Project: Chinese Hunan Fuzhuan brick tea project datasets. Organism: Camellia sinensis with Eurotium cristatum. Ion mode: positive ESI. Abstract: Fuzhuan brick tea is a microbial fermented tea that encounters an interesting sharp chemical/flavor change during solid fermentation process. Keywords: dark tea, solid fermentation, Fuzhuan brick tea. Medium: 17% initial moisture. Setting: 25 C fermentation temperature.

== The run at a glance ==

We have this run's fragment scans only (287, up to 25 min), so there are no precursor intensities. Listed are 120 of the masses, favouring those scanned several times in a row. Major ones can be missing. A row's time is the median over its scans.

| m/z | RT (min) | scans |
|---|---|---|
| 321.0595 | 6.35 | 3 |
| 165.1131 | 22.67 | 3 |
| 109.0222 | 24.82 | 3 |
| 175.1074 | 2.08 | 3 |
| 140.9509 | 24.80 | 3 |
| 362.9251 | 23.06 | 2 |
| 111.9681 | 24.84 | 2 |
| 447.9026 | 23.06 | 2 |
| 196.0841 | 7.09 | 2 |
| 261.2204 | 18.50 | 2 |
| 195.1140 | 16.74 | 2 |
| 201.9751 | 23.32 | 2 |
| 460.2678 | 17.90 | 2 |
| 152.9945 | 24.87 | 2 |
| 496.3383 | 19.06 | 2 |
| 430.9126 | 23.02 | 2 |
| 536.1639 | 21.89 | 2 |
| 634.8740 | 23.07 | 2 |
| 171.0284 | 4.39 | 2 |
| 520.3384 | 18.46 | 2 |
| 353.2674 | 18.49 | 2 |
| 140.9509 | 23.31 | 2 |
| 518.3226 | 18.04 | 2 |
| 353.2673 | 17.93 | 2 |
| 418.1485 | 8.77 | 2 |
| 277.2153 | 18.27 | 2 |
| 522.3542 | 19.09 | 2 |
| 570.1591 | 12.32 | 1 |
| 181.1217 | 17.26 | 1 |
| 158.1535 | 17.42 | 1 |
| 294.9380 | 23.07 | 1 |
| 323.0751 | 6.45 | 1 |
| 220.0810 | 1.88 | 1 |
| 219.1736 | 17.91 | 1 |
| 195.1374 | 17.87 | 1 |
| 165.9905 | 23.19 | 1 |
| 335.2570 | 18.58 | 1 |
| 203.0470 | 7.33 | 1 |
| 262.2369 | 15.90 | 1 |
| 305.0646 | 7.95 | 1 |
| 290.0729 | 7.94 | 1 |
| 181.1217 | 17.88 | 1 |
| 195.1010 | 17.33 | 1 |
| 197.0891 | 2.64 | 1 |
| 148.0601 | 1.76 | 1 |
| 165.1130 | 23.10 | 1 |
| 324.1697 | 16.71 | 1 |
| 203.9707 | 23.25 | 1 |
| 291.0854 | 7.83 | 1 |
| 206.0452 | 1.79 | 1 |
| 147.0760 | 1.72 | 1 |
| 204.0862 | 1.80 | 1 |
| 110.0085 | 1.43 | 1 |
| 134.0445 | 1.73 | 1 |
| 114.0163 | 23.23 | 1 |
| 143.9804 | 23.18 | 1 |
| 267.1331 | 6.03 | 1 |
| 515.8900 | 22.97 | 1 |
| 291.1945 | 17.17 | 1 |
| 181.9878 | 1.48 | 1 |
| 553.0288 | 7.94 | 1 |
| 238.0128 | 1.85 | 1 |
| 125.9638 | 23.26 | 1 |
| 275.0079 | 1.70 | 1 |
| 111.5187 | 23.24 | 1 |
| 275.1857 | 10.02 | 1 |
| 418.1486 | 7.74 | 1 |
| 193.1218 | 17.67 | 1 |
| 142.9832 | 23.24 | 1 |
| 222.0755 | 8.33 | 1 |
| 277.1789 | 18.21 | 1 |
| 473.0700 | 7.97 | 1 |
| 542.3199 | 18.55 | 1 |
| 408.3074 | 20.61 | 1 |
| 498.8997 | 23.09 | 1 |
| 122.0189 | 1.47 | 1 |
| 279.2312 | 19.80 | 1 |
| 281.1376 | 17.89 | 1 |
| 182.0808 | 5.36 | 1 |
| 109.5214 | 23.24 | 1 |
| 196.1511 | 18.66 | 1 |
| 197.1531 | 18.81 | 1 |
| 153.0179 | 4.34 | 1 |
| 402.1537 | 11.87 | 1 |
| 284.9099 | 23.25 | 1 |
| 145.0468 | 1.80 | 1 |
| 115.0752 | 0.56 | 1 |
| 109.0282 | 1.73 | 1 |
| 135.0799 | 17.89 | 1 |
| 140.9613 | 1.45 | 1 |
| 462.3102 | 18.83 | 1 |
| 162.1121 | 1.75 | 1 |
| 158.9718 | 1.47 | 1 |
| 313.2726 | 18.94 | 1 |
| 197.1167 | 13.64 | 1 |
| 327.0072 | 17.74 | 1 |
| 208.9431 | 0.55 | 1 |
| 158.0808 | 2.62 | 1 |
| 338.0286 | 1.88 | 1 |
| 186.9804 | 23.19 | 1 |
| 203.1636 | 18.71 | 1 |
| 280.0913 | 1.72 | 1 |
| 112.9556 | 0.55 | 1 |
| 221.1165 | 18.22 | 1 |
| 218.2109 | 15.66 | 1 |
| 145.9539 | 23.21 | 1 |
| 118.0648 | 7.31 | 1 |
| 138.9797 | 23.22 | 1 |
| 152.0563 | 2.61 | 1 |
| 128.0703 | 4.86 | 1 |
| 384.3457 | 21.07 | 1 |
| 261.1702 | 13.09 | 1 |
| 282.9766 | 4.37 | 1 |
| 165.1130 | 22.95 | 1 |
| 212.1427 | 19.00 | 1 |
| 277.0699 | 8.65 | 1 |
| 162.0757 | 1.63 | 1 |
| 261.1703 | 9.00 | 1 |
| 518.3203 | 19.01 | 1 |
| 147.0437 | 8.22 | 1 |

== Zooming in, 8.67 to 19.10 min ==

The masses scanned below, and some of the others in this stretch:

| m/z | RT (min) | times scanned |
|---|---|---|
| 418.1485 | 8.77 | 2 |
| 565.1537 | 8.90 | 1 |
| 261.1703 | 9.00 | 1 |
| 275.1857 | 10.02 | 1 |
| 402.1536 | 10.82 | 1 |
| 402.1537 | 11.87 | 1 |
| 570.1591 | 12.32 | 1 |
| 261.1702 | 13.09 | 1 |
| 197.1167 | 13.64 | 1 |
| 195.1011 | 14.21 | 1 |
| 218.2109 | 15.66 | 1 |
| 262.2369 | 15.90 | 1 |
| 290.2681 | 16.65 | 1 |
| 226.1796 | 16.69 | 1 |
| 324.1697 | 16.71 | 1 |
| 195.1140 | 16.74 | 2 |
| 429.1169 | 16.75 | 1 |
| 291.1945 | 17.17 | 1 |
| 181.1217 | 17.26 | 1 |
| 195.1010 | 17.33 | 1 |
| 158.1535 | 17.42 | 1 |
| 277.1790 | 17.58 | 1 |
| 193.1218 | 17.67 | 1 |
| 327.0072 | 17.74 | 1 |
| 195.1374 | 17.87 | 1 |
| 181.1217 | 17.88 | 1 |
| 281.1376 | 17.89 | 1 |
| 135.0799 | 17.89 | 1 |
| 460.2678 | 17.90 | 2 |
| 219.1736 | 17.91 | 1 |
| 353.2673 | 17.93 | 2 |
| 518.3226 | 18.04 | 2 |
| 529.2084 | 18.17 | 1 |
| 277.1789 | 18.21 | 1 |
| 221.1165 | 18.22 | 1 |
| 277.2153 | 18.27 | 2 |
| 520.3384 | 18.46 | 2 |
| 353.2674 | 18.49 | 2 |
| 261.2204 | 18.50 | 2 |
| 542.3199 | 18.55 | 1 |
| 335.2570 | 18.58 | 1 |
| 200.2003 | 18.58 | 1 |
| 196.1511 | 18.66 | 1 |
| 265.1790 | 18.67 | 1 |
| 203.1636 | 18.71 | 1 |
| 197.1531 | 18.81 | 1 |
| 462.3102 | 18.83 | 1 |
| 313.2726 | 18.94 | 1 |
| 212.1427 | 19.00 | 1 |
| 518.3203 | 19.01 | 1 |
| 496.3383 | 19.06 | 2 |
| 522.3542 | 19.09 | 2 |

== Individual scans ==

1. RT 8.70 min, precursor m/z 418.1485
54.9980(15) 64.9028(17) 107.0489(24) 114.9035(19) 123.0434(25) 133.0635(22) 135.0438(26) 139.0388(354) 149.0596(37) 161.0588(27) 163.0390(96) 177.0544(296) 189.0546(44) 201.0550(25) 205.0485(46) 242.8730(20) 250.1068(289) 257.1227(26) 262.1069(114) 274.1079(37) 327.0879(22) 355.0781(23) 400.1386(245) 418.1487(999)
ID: [M+H]+ of C21H23NO8; probably CCN1C(=O)CCC1c1c(O)cc(O)c2c1OC(c1cc(O)c(O)c(O)c1)C(O)C2 or a near isomer. Class: Flavonoids.
Candidates for C21H23NO8 [M+H]+, with the chance of each:
CCN1C(=O)CCC1c1c(O)cc(O)c2c1OC(c1cc(O)c(O)c(O)c1)C(O)C2 (0.36)
none of these (0.64)
Peak formulas, by exact mass:
107.0489: C7H7O+
123.0434: C7H7O2+
135.0438: C8H7O2+
139.0388: C7H7O3+
149.0596: C9H9O2+
161.0588: C10H9O2+
163.0390: C9H7O3+
177.0544: C10H9O3+
189.0546: C11H9O3+
201.0550: C12H9O3+
205.0485: C11H9O4+
250.1068: C13H16NO4+
262.1069: C14H16NO4+
400.1386: C21H22NO7+
418.1487: precursor

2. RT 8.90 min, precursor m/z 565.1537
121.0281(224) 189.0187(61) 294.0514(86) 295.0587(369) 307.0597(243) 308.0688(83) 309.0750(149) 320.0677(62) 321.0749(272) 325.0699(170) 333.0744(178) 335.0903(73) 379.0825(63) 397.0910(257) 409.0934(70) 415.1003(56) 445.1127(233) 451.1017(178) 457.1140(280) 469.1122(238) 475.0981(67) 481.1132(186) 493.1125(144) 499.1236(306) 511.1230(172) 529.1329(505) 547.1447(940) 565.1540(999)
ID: [M+H]+ of C26H28O14; probably Schaftoside, O=c1cc(-c2ccc(O)cc2)oc2c(C3OCC(O)C(O)C3O)c(O)c(C3OC(CO)C(O)C(O)C3O)c(O)c12 or a near isomer. Class: Flavonoids.
Candidates for C26H28O14 [M+H]+, with the chance of each:
Schaftoside, O=c1cc(-c2ccc(O)cc2)oc2c(C3OCC(O)C(O)C3O)c(O)c(C3OC(CO)C(O)C(O)C3O)c(O)c12 (0.28)
Isoschaftoside, O=c1cc(-c2ccc(O)cc2)oc2c(C3OC(CO)C(O)C(O)C3O)c(O)c(C3OCC(O)C(O)C3O)c(O)c12 (0.17)
O=c1c(C2OCC(O)C(O)C2O)c(-c2ccc(O)cc2)oc2cc(O)c(C3OC(CO)C(O)C(O)C3O)c(O)c12 (0.11)
O=c1c(C2OCC(O)C(O)C2O)c(-c2ccc(O)cc2)oc2c(C3OC(CO)C(O)C(O)C3O)c(O)cc(O)c12 (0.07)
O=c1c(C2OC(CO)C(O)C2O)c(-c2ccc(O)cc2)oc2c(C3OC(CO)C(O)C(O)C3O)c(O)cc(O)c12 (0.05)
none of these (0.32)
Peak formulas, by exact mass:
121.0281: C7H5O2+
295.0587: C17H11O5+
307.0597: C18H11O5+
309.0750: C18H13O5+
321.0749: C19H13O5+
325.0699: C18H13O6+
335.0903: C20H15O5+
397.0910: C21H17O8+
445.1127: C22H21O10+
451.1017: C24H19O9+
469.1122: C24H21O10+
481.1132: C25H21O10+
493.1125: C26H21O10+
499.1236: C25H23O11+
511.1230: C26H23O11+
529.1329: C26H25O12+
547.1447: C26H27O13+
565.1540: precursor

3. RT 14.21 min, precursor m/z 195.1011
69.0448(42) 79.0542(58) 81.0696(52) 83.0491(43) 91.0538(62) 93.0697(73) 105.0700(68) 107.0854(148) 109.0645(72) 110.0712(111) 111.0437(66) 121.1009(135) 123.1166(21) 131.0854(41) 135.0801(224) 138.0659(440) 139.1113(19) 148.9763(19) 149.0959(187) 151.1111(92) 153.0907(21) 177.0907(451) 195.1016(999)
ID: Ion C11H15O3+, likely [M+H]+ of C11H14O3; structure open.
Candidates for C11H14O3 [M+H]+, with the chance of each:
Dehydrololiolide, (R)-, CC1(C)CC(=O)CC2(C)OC(=O)C=C12 (0.26)
none of these (0.74)
Peak formulas, by exact mass:
79.0542: C6H7+
81.0696: C6H9+
83.0491: C5H7O+
91.0538: C7H7+
93.0697: C7H9+
105.0700: C8H9+
107.0854: C8H11+
109.0645: C7H9O+
111.0437: C6H7O2+
121.1009: C9H13+
123.1166: C9H15+
131.0854: C10H11+
135.0801: C9H11O+
139.1113: C9H15O+
149.0959: C10H13O+
151.1111: C10H15O+
153.0907: C9H13O2+
177.0907: C11H13O2+
195.1016: precursor

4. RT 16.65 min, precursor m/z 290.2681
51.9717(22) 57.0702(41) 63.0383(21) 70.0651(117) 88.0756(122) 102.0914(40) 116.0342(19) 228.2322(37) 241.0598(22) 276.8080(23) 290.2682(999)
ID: Tentatively 2-[decyl-[2-(2-hydroxyethoxy)ethyl]amino]ethanol, CCCCCCCCCCN(CCO)CCOCCO or a related isomer (C16H35NO3, [M+H]+). Class: Organonitrogen compounds.
Peak formulas, by exact mass:
57.0702: C4H9+
70.0651: C4H8N+
88.0756: C4H10NO+
102.0914: C5H12NO+
228.2322: C14H30NO+
290.2682: precursor

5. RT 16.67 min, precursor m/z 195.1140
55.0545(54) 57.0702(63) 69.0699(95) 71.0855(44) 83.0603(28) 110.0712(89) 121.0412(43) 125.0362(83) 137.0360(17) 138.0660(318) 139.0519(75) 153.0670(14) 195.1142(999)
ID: Ion C8H20O3P+, likely [M+H]+ of C8H19O3P; structure open. Class: Organic phosphonic acids and derivatives.
Candidates for C8H19O3P [M+H]+, with the chance of each:
Octylphosphonic acid, CCCCCCCCP(=O)(O)O (0.27)
6-methylheptylphosphonic acid, CC(C)CCCCCP(=O)(O)O (0.03)
none of these (0.70)
Peak formulas, by exact mass:
55.0545: C4H7+
57.0702: C4H9+
69.0699: C5H9+
71.0855: C5H11+
125.0362: C3H10O3P+
137.0360: C4H10O3P+
139.0519: C4H12O3P+
153.0670: C5H14O3P+
195.1142: precursor

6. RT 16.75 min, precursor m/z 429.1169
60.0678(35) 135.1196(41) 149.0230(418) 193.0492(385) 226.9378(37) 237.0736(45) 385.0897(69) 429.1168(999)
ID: Ion C22H21O9+, likely [M+H]+ of C22H20O9; structure open.
Candidates for C22H20O9 [M+H]+, with the chance of each:
O=C1OCCOCCOC(=O)c2ccc(cc2)C(=O)OCCOC(=O)c2ccc1cc2 (0.14)
O=C1OCCOCCOC(=O)c2ccccc2C(=O)OCCOC(=O)c2ccccc21 (0.13)
O=C1OCCOCCOC(=O)c2cccc(c2)C(=O)OCCOC(=O)c2cccc1c2 (0.12)
none of these (0.61)
Peak formulas, by exact mass:
149.0230: C8H5O3+
193.0492: C10H9O4+
429.1168: precursor

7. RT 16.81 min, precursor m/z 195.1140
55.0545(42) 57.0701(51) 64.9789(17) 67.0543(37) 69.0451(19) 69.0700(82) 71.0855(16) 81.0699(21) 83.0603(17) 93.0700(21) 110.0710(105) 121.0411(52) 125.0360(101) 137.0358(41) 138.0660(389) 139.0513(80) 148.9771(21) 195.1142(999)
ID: Ion formula C8H20O3P+; adduct and structure open. A better scan would help confirm this.

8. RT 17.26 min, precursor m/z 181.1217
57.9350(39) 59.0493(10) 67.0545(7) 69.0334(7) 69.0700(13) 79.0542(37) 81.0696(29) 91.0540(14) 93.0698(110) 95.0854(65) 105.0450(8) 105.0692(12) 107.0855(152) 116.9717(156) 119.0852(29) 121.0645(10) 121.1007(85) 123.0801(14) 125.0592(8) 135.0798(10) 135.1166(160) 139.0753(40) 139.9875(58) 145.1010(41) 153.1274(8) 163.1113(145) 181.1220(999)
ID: [M+H]+ of C11H16O2, probably Dihydroactinidiolide, CC1(C)CCCC2(C)OC(=O)C=C12. Class: Benzofurans.
Candidates for C11H16O2 [M+H]+, with the chance of each:
Dihydroactinidiolide, CC1(C)CCCC2(C)OC(=O)C=C12 (0.81)
none of these (0.19)
Peak formulas, by exact mass:
59.0493: C3H7O+
67.0545: C5H7+
69.0334: C4H5O+
69.0700: C5H9+
79.0542: C6H7+
81.0696: C6H9+
91.0540: C7H7+
93.0698: C7H9+
95.0854: C7H11+
105.0692: C8H9+
107.0855: C8H11+
119.0852: C9H11+
121.0645: C8H9O+
121.1007: C9H13+
123.0801: C8H11O+
125.0592: C7H9O2+
135.0798: C9H11O+
135.1166: C10H15+
139.0753: C8H11O2+
145.1010: C11H13+
153.1274: C10H17O+
163.1113: C11H15O+
181.1220: precursor

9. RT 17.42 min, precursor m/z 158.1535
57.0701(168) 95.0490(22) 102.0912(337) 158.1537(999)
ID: Ion C9H20NO+, likely [M+H]+ of C9H19NO; structure open.
Peak formulas, by exact mass:
57.0701: C4H9+
102.0912: C5H12NO+
158.1537: precursor

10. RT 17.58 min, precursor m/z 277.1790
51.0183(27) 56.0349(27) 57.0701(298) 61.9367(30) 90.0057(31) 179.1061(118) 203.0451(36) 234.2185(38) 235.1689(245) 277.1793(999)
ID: Ion C17H25O3+, likely [M+H]+ of C17H24O3; structure open.
Candidates for C17H24O3 [M+H]+, with the chance of each:
(2,6-ditert-butyl-4-formylphenyl) acetate, CC(=O)Oc1c(C(C)(C)C)cc(C=O)cc1C(C)(C)C (0.21)
(2,4-ditert-butyl-6-formylphenyl) acetate, CC(=O)Oc1c(C=O)cc(C(C)(C)C)cc1C(C)(C)C (0.05)
(3,6-ditert-butyl-2-formylphenyl) acetate, CC(=O)Oc1c(C(C)(C)C)ccc(C(C)(C)C)c1C=O (0.03)
CC(=O)OC=C1C=C(C(C)(C)C)C(=O)C(C(C)(C)C)=C1 (0.03)
none of these (0.68)
Peak formulas, by exact mass:
57.0701: C4H9+
179.1061: C11H15O2+
235.1689: C15H23O2+
277.1793: precursor

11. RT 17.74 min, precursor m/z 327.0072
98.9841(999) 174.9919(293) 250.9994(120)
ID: Best ion formula, uncertain: C9H19Cl3O4P+.
Candidates for C9H18Cl3O4P [M+H]+, with the chance of each:
Tris(2-chloropropyl) phosphate, CC(Cl)COP(=O)(OCC(C)Cl)OCC(C)Cl (0.19)
Tris(1-chloro-2-propyl)phosphate, CC(CCl)OP(=O)(OC(C)CCl)OC(C)CCl (0.17)
bis(1-chloropropan-2-yl) 2-chloropropyl phosphate, CC(Cl)COP(=O)(OC(C)CCl)OC(C)CCl (0.06)
1-chloropropan-2-yl bis(2-chloropropyl) phosphate, CC(Cl)COP(=O)(OCC(C)Cl)OC(C)CCl (0.04)
Tris(3-chloropropyl) phosphate, O=P(OCCCCl)(OCCCCl)OCCCCl (0.04)
none of these (0.50)

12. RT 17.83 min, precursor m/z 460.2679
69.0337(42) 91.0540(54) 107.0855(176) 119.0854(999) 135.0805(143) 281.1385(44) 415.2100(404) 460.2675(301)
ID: Neutral losses: C2H7N to 415.2100. Tentative formulas, best first: C26H38NO6+ 0.85. Under C26H38NO6+: fragment formulas: 415.2100 C24H31O6+, 281.1385 C15H21O5+, 135.0805 C9H11O+, 119.0854 C9H11+, 107.0855 C8H11+, 91.0540 C7H7+, 69.0337 C4H5O+. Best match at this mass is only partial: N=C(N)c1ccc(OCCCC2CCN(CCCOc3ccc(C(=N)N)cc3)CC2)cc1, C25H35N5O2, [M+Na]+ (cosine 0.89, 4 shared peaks).

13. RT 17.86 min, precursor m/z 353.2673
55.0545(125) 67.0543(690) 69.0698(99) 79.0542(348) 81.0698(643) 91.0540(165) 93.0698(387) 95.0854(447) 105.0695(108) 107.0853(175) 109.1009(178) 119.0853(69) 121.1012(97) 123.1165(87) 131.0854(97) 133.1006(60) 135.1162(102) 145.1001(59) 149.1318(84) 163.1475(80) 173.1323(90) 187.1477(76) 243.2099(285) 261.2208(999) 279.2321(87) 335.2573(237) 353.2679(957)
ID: A weak lead: MG 18:3, C21H36O4, [M+H]+.
Peak formulas, by exact mass:
55.0545: C4H7+
67.0543: C5H7+
69.0698: C5H9+
79.0542: C6H7+
81.0698: C6H9+
91.0540: C7H7+
93.0698: C7H9+
95.0854: C7H11+
105.0695: C8H9+
107.0853: C8H11+
109.1009: C8H13+
119.0853: C9H11+
121.1012: C9H13+
123.1165: C9H15+
131.0854: C10H11+
133.1006: C10H13+
135.1162: C10H15+
145.1001: C11H13+
149.1318: C11H17+
163.1475: C12H19+
173.1323: C13H17+
187.1477: C14H19+
243.2099: C18H27+
261.2208: C18H29O+
279.2321: C18H31O2+
335.2573: C21H35O3+
353.2679: precursor

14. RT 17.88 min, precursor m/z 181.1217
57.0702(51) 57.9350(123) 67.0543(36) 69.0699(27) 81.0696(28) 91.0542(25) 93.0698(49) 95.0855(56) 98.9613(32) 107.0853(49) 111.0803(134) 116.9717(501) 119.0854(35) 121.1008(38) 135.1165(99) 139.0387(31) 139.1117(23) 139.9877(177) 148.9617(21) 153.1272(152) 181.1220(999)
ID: Ion formula C11H17O2+; adduct and structure open.

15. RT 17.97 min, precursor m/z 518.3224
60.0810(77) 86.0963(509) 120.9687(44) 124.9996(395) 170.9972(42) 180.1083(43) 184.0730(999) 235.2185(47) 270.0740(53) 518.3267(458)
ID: Ion C26H49NO7P+, likely [M+H]+ of C26H48NO7P; structure open. Class: Glycerophospholipids.
Peak formulas, by exact mass:
60.0810: C3H10N+
86.0963: C5H12N+
120.9687: C2H2O4P+
124.9996: C2H6O4P+
184.0730: C5H15NO4P+
270.0740: C8H17NO7P+
518.3267: precursor

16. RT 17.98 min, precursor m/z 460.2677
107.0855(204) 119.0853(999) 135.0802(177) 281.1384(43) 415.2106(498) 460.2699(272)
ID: Neutral losses: C2H7N to 415.2106. Tentative formulas, best first: C26H38NO6+ 0.68. Under C26H38NO6+: assigned product ions: 415.2106 C24H31O6+, 281.1384 C15H21O5+, 135.0802 C9H11O+, 119.0853 C9H11+, 107.0855 C8H11+. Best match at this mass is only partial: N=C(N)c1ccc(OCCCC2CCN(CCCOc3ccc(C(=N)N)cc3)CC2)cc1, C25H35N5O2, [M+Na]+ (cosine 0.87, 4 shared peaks).

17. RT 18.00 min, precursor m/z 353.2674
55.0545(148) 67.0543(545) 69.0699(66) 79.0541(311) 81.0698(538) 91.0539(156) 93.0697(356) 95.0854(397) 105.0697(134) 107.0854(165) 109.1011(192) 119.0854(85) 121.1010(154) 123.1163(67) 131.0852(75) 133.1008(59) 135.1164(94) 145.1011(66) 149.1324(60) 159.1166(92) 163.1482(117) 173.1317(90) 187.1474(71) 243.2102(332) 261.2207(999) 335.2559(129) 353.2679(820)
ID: A weak lead: MG 18:3, C21H36O4, [M+H]+.
Peak formulas, by exact mass:
55.0545: C4H7+
67.0543: C5H7+
69.0699: C5H9+
79.0541: C6H7+
81.0698: C6H9+
91.0539: C7H7+
93.0697: C7H9+
95.0854: C7H11+
105.0697: C8H9+
107.0854: C8H11+
109.1011: C8H13+
119.0854: C9H11+
121.1010: C9H13+
123.1163: C9H15+
131.0852: C10H11+
133.1008: C10H13+
135.1164: C10H15+
145.1011: C11H13+
149.1324: C11H17+
159.1166: C12H15+
163.1482: C12H19+
173.1317: C13H17+
187.1474: C14H19+
243.2102: C18H27+
261.2207: C18H29O+
353.2679: precursor

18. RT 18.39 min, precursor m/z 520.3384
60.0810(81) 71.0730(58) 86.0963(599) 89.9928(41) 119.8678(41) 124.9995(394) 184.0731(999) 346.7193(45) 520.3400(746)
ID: Ion C26H51NO7P+, likely [M]+ of C26H51NO7P; structure open. Class: Glycerophospholipids.
Peak formulas, by exact mass:
60.0810: C3H10N+
86.0963: C5H12N+
124.9995: C2H6O4P+
184.0731: C5H15NO4P+
520.3400: precursor

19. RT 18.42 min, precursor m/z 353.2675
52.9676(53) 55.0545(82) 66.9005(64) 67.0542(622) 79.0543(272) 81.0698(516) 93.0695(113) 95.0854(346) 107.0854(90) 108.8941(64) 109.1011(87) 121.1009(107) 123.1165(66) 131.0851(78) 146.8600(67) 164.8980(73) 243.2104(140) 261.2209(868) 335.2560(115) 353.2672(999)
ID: A weak lead: MG 18:3, C21H36O4, [M+H]+.
Peak formulas, by exact mass:
55.0545: C4H7+
67.0542: C5H7+
79.0543: C6H7+
81.0698: C6H9+
93.0695: C7H9+
95.0854: C7H11+
107.0854: C8H11+
109.1011: C8H13+
121.1009: C9H13+
123.1165: C9H15+
131.0851: C10H11+
243.2104: C18H27+
261.2209: C18H29O+
353.2672: precursor

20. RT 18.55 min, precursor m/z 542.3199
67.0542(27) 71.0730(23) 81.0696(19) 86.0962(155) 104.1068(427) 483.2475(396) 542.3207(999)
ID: Ion C26H50NNaO7P+, likely [M+Na]+ of C26H50NO7P; structure open. Class: Glycerophospholipids.
Peak formulas, by exact mass:
67.0542: C5H7+
81.0696: C6H9+
86.0962: C5H12N+
104.1068: C5H14NO+
483.2475: C23H41NaO7P+
542.3207: precursor

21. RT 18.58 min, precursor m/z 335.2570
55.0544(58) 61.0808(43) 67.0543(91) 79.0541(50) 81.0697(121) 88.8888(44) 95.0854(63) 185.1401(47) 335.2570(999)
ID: Best ion formula, uncertain: C21H35O3+.
Candidates for C21H34O3 [M+H]+, with the chance of each:
3-[(Z)-hexadec-7-enyl]-4-methylfuran-2,5-dione, CCCCCCCCC=CCCCCCCC1=C(C)C(=O)OC1=O (0.11)
none of these (0.89)
Peak formulas, by exact mass:
55.0544: C4H7+
67.0543: C5H7+
79.0541: C6H7+
81.0697: C6H9+
95.0854: C7H11+
335.2570: precursor

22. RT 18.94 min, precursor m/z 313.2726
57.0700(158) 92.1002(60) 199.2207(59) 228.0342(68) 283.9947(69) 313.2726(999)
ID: Best ion formula, uncertain: C19H37O3+.

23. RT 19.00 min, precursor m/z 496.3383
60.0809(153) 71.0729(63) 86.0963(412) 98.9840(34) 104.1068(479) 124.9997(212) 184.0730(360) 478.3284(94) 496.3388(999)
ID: lysophosphatidylcholine; LPC 16:0; C24H50NO7P; [M+H]+.
Peak formulas, by exact mass:
60.0809: C3H10N+
86.0963: C5H12N+
98.9840: H4O4P+
104.1068: C5H14NO+
124.9997: C2H6O4P+
184.0730: C5H15NO4P+
478.3284: C24H49NO6P+
496.3388: precursor

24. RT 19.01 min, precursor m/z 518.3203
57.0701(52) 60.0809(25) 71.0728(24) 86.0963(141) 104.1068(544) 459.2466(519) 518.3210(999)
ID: Appears at about the same time as scan 23, and together they fit one molecule, C24H50NO7P, as [M+H]+ there and [M+Na]+ here. Probably LPC 16:0, C24H50NO7P, as [M+Na]+.
Peak formulas, by exact mass:
57.0701: C4H9+
60.0809: C3H10N+
86.0963: C5H12N+
104.1068: C5H14NO+
459.2466: C21H41NaO7P+
518.3210: precursor

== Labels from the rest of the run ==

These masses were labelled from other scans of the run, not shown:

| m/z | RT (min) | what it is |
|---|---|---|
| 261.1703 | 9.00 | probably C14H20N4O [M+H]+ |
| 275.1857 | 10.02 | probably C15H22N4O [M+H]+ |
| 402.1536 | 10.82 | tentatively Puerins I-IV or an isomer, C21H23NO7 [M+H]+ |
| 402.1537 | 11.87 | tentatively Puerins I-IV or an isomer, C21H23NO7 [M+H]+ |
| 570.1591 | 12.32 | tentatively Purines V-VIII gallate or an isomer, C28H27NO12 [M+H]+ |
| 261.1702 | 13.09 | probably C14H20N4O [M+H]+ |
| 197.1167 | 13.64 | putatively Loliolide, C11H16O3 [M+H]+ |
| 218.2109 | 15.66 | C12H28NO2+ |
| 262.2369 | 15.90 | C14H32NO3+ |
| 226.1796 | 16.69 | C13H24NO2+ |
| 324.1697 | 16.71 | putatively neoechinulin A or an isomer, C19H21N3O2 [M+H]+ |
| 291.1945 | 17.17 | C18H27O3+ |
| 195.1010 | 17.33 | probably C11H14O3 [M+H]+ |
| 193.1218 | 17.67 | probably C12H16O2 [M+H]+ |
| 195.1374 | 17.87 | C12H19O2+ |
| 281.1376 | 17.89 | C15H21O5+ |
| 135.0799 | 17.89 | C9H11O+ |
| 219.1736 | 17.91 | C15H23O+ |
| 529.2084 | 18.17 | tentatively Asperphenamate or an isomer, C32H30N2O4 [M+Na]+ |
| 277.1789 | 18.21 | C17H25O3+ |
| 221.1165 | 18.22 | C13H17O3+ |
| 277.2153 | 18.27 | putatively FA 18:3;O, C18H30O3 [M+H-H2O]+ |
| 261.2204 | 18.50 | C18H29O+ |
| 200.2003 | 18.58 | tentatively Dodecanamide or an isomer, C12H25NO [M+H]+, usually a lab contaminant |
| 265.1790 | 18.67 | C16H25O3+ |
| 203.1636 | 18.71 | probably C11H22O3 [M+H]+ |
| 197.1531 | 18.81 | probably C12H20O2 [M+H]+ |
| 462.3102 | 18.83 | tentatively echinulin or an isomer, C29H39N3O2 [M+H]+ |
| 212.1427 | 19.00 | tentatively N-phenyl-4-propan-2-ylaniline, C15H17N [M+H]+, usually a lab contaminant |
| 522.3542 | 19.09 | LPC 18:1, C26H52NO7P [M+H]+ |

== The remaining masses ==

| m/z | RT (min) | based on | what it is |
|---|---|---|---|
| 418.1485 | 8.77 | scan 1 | likely CCN1C(=O)CCC1c1c(O)cc(O)c2c1OC(c1cc(O)c(O)c(O)c1)C(O)C2 or an isomer, C21H23NO8 [M+H]+ |
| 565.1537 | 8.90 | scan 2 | likely Schaftoside or an isomer, C26H28O14 [M+H]+ |
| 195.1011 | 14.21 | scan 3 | probably C11H14O3 [M+H]+ |
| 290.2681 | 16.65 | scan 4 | tentatively 2-[decyl-[2-(2-hydroxyethoxy)ethyl]amino]ethanol or an isomer, C16H35NO3 [M+H]+, usually a lab contaminant |
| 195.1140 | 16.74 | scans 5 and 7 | probably C8H19O3P [M+H]+ |
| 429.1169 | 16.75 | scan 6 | probably C22H20O9 [M+H]+ |
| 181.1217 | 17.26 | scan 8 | likely Dihydroactinidiolide, C11H16O2 [M+H]+ |
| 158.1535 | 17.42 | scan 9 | probably C9H19NO [M+H]+ |
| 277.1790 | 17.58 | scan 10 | probably C17H24O3 [M+H]+ |
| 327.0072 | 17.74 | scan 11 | tentatively C9H19Cl3O4P+ |
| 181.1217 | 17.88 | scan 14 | probably C11H17O2+ |
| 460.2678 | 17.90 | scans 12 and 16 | unknown |
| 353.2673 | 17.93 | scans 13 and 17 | tentatively MG 18:3, C21H36O4 [M+H]+ |
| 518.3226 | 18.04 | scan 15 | probably C26H48NO7P [M+H]+ |
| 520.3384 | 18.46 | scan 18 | probably C26H51NO7P [M]+ |
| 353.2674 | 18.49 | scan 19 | tentatively MG 18:3, C21H36O4 [M+H]+ |
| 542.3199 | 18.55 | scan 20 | probably C26H50NO7P [M+Na]+ |
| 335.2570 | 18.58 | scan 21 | tentatively C21H35O3+ |
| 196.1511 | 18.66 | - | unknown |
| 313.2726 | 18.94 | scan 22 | tentatively C19H37O3+ |
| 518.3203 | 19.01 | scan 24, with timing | probably [M+Na]+ of the molecule that gives 496.3383 (LPC 16:0) |
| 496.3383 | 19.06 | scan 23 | LPC 16:0, C24H50NO7P [M+H]+ |

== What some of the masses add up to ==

- At 19.06 min, 2 masses probably come from one molecule, LPC 16:0 (C24H50NO7P): 496.3383 [M+H]+ and 518.3203 [M+Na]+.